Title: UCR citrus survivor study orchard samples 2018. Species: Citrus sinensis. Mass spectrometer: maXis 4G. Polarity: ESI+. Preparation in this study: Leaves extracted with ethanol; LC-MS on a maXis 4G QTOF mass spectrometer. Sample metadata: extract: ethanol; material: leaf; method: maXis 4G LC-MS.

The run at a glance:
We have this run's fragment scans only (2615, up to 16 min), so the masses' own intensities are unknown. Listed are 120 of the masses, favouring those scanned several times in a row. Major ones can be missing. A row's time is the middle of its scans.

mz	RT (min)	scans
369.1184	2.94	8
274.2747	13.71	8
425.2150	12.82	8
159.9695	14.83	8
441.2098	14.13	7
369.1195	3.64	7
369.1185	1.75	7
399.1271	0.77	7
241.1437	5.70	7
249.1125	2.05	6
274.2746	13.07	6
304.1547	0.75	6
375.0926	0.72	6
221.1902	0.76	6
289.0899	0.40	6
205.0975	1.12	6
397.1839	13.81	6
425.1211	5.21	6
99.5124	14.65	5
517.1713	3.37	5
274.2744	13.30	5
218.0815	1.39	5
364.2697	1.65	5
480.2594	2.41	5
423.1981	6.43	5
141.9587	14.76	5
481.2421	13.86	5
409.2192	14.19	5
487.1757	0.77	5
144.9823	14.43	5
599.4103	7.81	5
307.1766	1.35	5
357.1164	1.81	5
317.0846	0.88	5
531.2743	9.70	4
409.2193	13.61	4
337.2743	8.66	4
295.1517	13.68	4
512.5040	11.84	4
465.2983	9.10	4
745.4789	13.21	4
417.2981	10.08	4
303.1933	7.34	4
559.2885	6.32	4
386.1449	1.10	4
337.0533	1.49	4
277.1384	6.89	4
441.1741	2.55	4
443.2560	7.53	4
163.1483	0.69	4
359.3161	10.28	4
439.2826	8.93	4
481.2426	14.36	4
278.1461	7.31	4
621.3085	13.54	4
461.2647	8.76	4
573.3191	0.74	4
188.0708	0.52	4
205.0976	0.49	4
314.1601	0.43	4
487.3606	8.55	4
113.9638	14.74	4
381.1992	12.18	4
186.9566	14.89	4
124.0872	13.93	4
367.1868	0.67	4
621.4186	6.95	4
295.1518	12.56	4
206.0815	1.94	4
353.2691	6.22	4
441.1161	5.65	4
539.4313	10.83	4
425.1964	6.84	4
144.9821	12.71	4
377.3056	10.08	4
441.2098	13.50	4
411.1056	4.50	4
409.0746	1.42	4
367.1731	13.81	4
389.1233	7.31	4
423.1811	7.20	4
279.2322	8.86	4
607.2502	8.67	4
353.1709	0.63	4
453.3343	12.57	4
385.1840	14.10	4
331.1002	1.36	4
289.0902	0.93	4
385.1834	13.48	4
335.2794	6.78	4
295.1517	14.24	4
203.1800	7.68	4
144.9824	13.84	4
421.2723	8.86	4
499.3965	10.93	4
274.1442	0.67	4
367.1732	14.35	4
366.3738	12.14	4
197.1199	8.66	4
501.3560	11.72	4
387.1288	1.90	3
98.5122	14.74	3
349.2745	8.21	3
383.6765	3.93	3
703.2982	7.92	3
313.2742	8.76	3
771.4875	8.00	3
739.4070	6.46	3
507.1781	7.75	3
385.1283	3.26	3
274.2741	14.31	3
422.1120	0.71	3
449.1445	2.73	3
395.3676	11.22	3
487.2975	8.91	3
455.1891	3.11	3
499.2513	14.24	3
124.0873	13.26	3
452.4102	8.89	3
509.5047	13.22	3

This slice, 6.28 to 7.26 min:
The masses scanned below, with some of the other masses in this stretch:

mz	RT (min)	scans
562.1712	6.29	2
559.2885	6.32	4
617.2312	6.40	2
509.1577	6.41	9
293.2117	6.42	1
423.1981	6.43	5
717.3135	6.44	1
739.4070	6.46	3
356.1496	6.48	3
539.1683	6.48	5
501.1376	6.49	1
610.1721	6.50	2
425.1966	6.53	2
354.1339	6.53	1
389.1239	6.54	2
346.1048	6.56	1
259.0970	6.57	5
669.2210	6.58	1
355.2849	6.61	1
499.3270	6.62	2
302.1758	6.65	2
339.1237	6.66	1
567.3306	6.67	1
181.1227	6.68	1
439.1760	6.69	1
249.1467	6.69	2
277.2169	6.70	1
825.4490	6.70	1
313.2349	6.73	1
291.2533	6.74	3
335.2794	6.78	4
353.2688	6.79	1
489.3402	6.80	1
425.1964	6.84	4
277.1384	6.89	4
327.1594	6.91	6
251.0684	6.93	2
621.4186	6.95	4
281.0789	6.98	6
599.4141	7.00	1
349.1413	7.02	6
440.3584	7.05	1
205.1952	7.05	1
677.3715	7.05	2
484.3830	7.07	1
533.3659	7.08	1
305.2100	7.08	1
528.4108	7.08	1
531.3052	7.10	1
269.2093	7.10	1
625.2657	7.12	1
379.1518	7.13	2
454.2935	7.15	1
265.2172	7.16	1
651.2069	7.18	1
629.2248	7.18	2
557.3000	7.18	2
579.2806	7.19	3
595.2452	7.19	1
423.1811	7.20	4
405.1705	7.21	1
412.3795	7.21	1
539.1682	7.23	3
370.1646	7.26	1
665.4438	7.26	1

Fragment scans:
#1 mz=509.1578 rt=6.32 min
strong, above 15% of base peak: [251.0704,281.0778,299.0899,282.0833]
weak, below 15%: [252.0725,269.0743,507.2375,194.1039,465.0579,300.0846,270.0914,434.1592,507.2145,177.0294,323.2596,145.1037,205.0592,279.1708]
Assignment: C29H26NaO7+; most likely C29H26O7 as [M+Na]+. No structure assigned. A better scan would help confirm this.
Peaks: 251.0704 = C16H11O3+; 281.0778 = C15H14NaO4+; 299.0899 = C15H16NaO5+

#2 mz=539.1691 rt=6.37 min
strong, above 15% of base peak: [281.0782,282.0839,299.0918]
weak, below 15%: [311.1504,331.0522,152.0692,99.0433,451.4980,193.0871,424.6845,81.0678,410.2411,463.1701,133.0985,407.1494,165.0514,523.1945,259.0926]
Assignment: The ion is C30H28NaO8+.
Peaks: 99.0433 = C5H7O2+; 281.0782 = C15H14NaO4+; 299.0918 = C17H15O5+

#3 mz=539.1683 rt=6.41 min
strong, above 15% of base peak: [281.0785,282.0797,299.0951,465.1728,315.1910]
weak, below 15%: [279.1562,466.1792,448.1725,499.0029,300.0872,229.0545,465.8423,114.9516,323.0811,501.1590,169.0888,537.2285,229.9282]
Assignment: The ion is C30H28NaO8+.
Peaks: 281.0785 = C15H14NaO4+

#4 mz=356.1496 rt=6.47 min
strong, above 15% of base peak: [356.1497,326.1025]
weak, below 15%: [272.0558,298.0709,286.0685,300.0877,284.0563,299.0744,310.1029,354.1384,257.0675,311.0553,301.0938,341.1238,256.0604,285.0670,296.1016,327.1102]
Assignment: C20H22NO5+; most likely C20H21NO5 as [M+H]+. No structure assigned.
Peaks: 256.0604 = C14H10NO4+; 257.0675 = C14H11NO4+•; 272.0558 = C14H10NO5+; 284.0563 = C15H10NO5+; 298.0709 = C16H12NO5+; 300.0877 = C16H14NO5+; 326.1025 = C18H16NO5+; 327.1102 = C18H17NO5+•; 356.1497 = precursor

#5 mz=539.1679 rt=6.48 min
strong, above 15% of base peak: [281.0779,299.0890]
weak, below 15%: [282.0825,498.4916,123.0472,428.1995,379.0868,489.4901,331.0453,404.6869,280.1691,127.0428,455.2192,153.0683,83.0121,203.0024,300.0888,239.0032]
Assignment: The ion is C30H28NaO8+.
Peaks: 281.0779 = C15H14NaO4+; 299.0890 = C15H16NaO5+; 331.0453 = C16H11O8+

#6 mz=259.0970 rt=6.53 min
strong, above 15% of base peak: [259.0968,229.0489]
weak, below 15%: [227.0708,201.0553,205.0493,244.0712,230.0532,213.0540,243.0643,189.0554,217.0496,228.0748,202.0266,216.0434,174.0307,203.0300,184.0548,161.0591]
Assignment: The ion is C15H15O4+.
Peaks: 161.0591 = C10H9O2+; 189.0554 = C11H9O3+; 201.0553 = C12H9O3+; 205.0493 = C11H9O4+; 213.0540 = C13H9O3+; 217.0496 = C12H9O4+; 227.0708 = C14H11O3+; 229.0489 = C13H9O4+; 243.0643 = C14H11O4+; 259.0968 = precursor

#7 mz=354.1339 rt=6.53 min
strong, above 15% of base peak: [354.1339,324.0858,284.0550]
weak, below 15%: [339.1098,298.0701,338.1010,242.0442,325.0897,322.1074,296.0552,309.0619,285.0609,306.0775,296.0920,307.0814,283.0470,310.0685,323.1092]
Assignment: The ion is C20H20NO5+.
Peaks: 242.0442 = C13H8NO4+; 284.0550 = C15H10NO5+; 296.0552 = C16H10NO5+; 296.0920 = C17H14NO4+; 298.0701 = C16H12NO5+; 322.1074 = C19H16NO4+; 324.0858 = C18H14NO5+; 339.1098 = C19H17NO5+•; 354.1339 = precursor

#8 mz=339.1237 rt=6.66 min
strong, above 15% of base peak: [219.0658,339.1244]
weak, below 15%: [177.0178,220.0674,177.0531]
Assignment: C20H19O5+; most likely C20H18O5 as [M+H]+. No structure assigned.
Peaks: 177.0178 = C9H5O4+; 219.0658 = C12H11O4+; 339.1244 = precursor
Chance of each structure for C20H18O5 [M+H]+: CC1(C)C=Cc2c(cc(O)c(C(=O)C=Cc3ccc(O)cc3)c2O)O1 0.08; CC1(C)C=Cc2c(cc(O)c3c2OC(c2ccc(O)cc2)CC3=O)O1 0.04; other 0.88

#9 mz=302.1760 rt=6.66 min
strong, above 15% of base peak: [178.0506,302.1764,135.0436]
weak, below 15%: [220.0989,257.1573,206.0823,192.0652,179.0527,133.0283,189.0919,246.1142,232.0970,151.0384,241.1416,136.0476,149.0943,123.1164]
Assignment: C18H24NO3+; most likely C18H23NO3 as [M+H]+. No structure assigned. Class: Prenol lipids.
Peaks: 133.0283 = C8H5O2+; 135.0436 = C8H7O2+; 178.0506 = C9H8NO3+; 189.0919 = C12H13O2+; 192.0652 = C10H10NO3+; 232.0970 = C13H14NO3+; 302.1764 = precursor

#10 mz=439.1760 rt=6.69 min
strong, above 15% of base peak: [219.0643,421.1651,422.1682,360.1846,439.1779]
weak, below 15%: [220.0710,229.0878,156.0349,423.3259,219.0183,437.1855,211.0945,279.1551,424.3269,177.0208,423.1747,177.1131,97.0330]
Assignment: The ion is C25H27O7+.
Peaks: 219.0643 = C12H11O4+; 421.1651 = C25H25O6+; 439.1779 = precursor

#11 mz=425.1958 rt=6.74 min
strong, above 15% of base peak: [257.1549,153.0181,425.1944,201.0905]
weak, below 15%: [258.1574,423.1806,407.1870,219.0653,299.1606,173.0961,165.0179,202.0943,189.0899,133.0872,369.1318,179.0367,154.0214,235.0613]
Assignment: C25H29O6+; most likely C25H28O6 as [M+H]+. No structure assigned.

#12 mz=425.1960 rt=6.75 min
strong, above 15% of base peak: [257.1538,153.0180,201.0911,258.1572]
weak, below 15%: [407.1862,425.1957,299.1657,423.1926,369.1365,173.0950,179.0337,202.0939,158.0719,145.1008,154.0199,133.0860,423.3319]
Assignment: C25H29O6+; most likely C25H28O6 as [M+H]+. No structure assigned.
Peaks: 145.1008 = C11H13+; 153.0180 = C7H5O4+; 179.0337 = C9H7O4+; 201.0911 = C13H13O2+; 257.1538 = C17H21O2+; 407.1862 = C25H27O5+
Chance of each structure for C25H28O6 [M+H]+: Sigmoidin A, CC(C)=CCc1cc(C2CC(=O)c3c(O)cc(O)cc3O2)c(CC=C(C)C)c(O)c1O 0.27; C=C(C)CCc1cc(C=CC(=O)c2c(O)cc(O)cc2O)c(CCC(=C)C)c(O)c1O 0.08; other 0.65

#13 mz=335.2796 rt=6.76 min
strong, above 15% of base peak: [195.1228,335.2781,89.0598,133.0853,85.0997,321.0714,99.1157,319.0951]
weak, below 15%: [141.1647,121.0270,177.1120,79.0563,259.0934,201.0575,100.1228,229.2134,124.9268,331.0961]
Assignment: C18H39O5+; most likely C18H38O5 as [M+H]+. No structure assigned.
Peaks: 141.1647 = C10H21+; 195.1228 = C8H19O5+; 335.2781 = precursor
Chance of each structure for C18H38O5 [M+H]+: 2-[2-[2-(2-decoxyethoxy)ethoxy]ethoxy]ethanol, CCCCCCCCCCOCCOCCOCCOCCO 0.38; 2-[2-[2-[2-(2-methylnonoxy)ethoxy]ethoxy]ethoxy]ethanol, CCCCCCCC(C)COCCOCCOCCOCCO 0.05; 2-[2-[2-[2-(3-methylnonoxy)ethoxy]ethoxy]ethoxy]ethanol, CCCCCCC(C)CCOCCOCCOCCOCCO 0.04; other 0.53

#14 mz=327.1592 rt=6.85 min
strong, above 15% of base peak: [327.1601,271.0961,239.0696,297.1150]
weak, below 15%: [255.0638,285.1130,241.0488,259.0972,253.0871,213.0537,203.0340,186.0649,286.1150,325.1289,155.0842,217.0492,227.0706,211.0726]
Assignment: C20H23O4+; most likely C20H22O4 as [M+H]+. No structure assigned.
Peaks: 203.0340 = C11H7O4+; 213.0537 = C13H9O3+; 217.0492 = C12H9O4+; 227.0706 = C14H11O3+; 239.0696 = C15H11O3+; 241.0488 = C14H9O4+; 259.0972 = C15H15O4+; 271.0961 = C16H15O4+; 285.1130 = C17H17O4+; 327.1601 = precursor
Chance of each structure for C20H22O4 [M+H]+: Dentatin, C=CC(C)(C)c1c2c(c(OC)c3ccc(=O)oc13)C=CC(C)(C)O2 0.29; C=CC(C)(C)c1c(OC)c2c(c3ccc(=O)oc13)OC(C)(C)C=C2 0.17; other 0.54

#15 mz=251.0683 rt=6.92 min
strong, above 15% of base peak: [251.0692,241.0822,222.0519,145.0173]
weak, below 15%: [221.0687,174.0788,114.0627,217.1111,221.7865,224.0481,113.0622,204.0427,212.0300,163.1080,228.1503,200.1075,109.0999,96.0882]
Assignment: The ion is C14H12NaO3+. This ion alone may not settle the call. Some main peaks are unassigned, so the spectrum may be mixed.

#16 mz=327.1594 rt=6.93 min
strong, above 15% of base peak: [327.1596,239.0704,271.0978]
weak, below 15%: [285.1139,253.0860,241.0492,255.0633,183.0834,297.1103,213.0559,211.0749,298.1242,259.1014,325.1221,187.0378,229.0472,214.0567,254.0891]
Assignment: The ion is C20H23O4+. A better scan would help confirm this.

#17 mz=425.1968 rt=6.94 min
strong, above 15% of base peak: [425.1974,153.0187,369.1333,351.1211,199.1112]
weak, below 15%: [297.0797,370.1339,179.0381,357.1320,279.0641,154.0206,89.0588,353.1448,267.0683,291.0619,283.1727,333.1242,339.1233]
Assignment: C25H29O6+; most likely C25H28O6 as [M+H]+. No structure assigned. Class: Flavonoids.
Peaks: 153.0187 = C7H5O4+; 199.1112 = C14H15O+; 339.1233 = C20H19O5+; 357.1320 = C20H21O6+; 369.1333 = C21H21O6+; 425.1974 = precursor
Chance of each structure for C25H28O6 [M+H]+: Sigmoidin A, CC(C)=CCc1cc(C2CC(=O)c3c(O)cc(O)cc3O2)c(CC=C(C)C)c(O)c1O 0.24; Flemiflavanone D, CC(C)=CCc1c(O)cc(O)c2c1OC(c1ccc(O)c(CC3OC3(C)C)c1)CC2=O 0.07; CC(C)=CCc1cc(C2CC(=O)c3c(O)cc(O)cc3O2)cc(CC2OC2(C)C)c1O (in silico) 0.05; CC(C)=CCc1cc(C2CC(=O)c3c(O)cc(O)cc3O2)cc2c1OC(C)(C)C(O)C2 0.05; other 0.59

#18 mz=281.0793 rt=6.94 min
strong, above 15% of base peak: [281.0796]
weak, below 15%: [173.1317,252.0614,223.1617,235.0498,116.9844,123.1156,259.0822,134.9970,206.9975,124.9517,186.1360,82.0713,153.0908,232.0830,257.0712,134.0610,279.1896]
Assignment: Ion formula probably C15H14NaO4+. A better scan would help confirm this.

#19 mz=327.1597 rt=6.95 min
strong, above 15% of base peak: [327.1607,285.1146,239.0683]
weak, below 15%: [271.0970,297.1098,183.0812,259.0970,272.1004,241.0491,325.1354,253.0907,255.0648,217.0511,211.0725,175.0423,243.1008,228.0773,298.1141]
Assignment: The ion is C20H23O4+. A better scan would help confirm this.

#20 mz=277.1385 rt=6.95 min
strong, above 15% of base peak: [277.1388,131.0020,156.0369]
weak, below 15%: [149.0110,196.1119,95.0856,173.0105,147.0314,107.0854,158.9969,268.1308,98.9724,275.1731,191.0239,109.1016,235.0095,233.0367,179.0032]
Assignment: Small ions: 109.1016 C8H13+, 107.0854 C8H11+, 95.0856 C7H11+.

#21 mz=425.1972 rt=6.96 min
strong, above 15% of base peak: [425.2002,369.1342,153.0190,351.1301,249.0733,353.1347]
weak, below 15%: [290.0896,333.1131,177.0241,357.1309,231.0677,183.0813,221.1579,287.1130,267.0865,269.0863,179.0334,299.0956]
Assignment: Precursor loses C4H8 to 369.1342.

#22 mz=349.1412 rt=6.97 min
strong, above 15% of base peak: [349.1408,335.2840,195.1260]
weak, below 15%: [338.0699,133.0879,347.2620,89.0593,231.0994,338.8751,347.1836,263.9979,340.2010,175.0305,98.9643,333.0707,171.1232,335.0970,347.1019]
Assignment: Ion formula probably C20H22NaO4+. A better scan would help confirm this.

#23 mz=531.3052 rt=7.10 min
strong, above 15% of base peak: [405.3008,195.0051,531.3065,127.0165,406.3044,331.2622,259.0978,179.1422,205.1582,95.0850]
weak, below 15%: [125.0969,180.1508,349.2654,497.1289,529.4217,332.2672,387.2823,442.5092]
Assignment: Small ions: 95.0850 C7H11+.

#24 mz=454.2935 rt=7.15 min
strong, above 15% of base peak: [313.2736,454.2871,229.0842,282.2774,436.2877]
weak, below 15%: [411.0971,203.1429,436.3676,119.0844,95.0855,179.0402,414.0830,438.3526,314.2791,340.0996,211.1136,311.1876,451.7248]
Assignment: Fragments are those of a lysophosphatidylethanolamine. Mass fits LPE 16:0, C21H44NO7P, as [M+H]+. Branching and the place of the chain on the backbone are not determined.
Peaks: 95.0855 = C7H11+; 203.1429 = C14H19O+; 229.0842 = C7H18O6P+; 313.2736 = C19H37O3+

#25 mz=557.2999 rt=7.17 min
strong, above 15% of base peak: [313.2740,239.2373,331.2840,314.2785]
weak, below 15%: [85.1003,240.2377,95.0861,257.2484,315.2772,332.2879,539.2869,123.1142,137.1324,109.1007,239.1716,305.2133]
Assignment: C25H49O11S+; most likely C25H48O11S as [M+H]+. No structure assigned.
Peaks: 85.1003 = C6H13+; 95.0861 = C7H11+; 137.1324 = C10H17+; 239.2373 = C16H31O+; 257.2484 = C16H33O2+; 313.2740 = C19H37O3+; 331.2840 = C19H39O4+; 539.2869 = C25H47O10S+

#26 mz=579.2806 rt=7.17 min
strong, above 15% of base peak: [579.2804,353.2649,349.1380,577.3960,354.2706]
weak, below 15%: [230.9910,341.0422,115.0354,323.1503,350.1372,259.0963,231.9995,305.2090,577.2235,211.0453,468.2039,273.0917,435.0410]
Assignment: Appears at about the same time as scan 25, and the two masses fit one molecule, C25H48O11S, as [M+H]+ there and [M+Na]+ here. A weak lead: SQMG 16:0, C25H48O11S, [M+Na]+. A better scan would help confirm this.
Peaks: 211.0453 = C6H11O8+; 259.0963 = C15H15O4+; 305.2090 = C17H30NaO3+; 353.2649 = C19H38NaO4+; 579.2804 = precursor

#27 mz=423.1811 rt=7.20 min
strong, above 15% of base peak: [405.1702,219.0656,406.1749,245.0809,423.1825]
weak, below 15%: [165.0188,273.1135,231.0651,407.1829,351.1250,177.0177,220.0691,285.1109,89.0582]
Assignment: C25H27O6+; most likely C25H26O6 as [M+H]+. No structure assigned.
Peaks: 165.0188 = C8H5O4+; 177.0177 = C9H5O4+; 219.0656 = C12H11O4+; 231.0651 = C13H11O4+; 245.0809 = C14H13O4+; 405.1702 = C25H25O5+; 423.1825 = precursor
Chance of each structure for C25H26O6 [M+H]+: C=C(C)C(O)Cc1cc(C2CC(=O)c3c(O)cc4c(c3O2)C=CC(C)(C)O4)ccc1O (in silico) 0.15; other 0.85

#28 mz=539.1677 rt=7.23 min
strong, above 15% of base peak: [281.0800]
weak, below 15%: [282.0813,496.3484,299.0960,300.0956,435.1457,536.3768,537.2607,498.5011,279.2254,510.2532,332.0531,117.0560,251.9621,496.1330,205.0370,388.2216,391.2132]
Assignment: The ion is C30H28NaO8+.
Peaks: 281.0800 = C17H13O4+

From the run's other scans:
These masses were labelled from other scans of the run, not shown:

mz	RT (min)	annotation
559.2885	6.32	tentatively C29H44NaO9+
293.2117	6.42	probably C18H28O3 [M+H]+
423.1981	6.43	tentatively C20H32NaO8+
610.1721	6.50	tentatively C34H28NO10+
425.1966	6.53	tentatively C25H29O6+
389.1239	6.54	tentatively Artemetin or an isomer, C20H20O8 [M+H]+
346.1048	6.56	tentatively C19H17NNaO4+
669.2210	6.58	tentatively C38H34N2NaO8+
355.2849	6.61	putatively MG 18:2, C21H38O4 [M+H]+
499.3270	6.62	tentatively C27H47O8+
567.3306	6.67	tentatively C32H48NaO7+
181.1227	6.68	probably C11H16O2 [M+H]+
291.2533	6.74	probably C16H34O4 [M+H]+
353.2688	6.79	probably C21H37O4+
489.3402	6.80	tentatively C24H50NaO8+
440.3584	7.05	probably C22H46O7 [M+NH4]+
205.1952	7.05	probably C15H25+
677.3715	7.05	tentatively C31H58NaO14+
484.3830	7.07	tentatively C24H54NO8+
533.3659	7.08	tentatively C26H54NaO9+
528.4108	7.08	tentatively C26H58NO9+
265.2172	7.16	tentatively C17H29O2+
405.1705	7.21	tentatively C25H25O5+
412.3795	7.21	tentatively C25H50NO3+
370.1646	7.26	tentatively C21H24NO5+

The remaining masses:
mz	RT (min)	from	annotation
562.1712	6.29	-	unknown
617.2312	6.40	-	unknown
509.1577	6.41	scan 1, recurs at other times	probably C29H26O7 [M+Na]+ (perhaps background, or a peak's tail)
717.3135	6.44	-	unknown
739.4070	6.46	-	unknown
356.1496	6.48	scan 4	probably C20H21NO5 [M+H]+
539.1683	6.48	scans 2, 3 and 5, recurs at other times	C30H28NaO8+ (perhaps background, or a peak's tail)
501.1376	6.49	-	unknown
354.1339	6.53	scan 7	C20H20NO5+
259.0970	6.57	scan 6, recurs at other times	C15H15O4+ (perhaps background, or a peak's tail)
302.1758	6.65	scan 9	probably C18H23NO3 [M+H]+
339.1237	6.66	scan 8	probably C20H18O5 [M+H]+
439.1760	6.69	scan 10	C25H27O7+
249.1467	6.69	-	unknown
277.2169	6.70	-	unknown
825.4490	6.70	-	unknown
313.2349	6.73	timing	probably [M+Na]+ of the molecule that gives 291.2533 (C16H34O4)
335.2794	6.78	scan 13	probably C18H38O5 [M+H]+
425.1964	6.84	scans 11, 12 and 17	probably C25H28O6 [M+H]+
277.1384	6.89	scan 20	unknown
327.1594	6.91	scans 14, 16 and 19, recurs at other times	probably C20H22O4 [M+H]+ (perhaps background, or a peak's tail)
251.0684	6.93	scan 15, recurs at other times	probably C14H12NaO3+ (the spectrum may be mixed) (perhaps background, or a peak's tail)
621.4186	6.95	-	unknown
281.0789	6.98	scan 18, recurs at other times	tentatively C15H14NaO4+ (perhaps background, or a peak's tail)
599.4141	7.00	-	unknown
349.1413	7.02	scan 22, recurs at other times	tentatively C20H22NaO4+ (perhaps background, or a peak's tail)
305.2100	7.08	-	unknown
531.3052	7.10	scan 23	unknown
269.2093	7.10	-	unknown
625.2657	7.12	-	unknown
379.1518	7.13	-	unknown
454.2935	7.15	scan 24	LPE 16:0, C21H44NO7P [M+H]+
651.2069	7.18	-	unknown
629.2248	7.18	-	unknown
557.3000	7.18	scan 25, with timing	probably [M+H]+ of the molecule that gives 579.2806 (tentatively SQMG 16:0)
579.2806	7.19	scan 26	tentatively SQMG 16:0, C25H48O11S [M+Na]+
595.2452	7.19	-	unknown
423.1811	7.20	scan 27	probably C25H26O6 [M+H]+
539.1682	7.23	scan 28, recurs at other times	C30H28NaO8+ (perhaps background, or a peak's tail)
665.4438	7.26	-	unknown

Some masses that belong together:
- At 6.74 min, 2 masses probably come from one molecule, C16H34O4: 291.2533 [M+H]+ and 313.2349 [M+Na]+.
- At 7.19 min, 2 masses probably come from one molecule, tentatively SQMG 16:0 (C25H48O11S): 579.2806 [M+Na]+ and 557.3000 [M+H]+.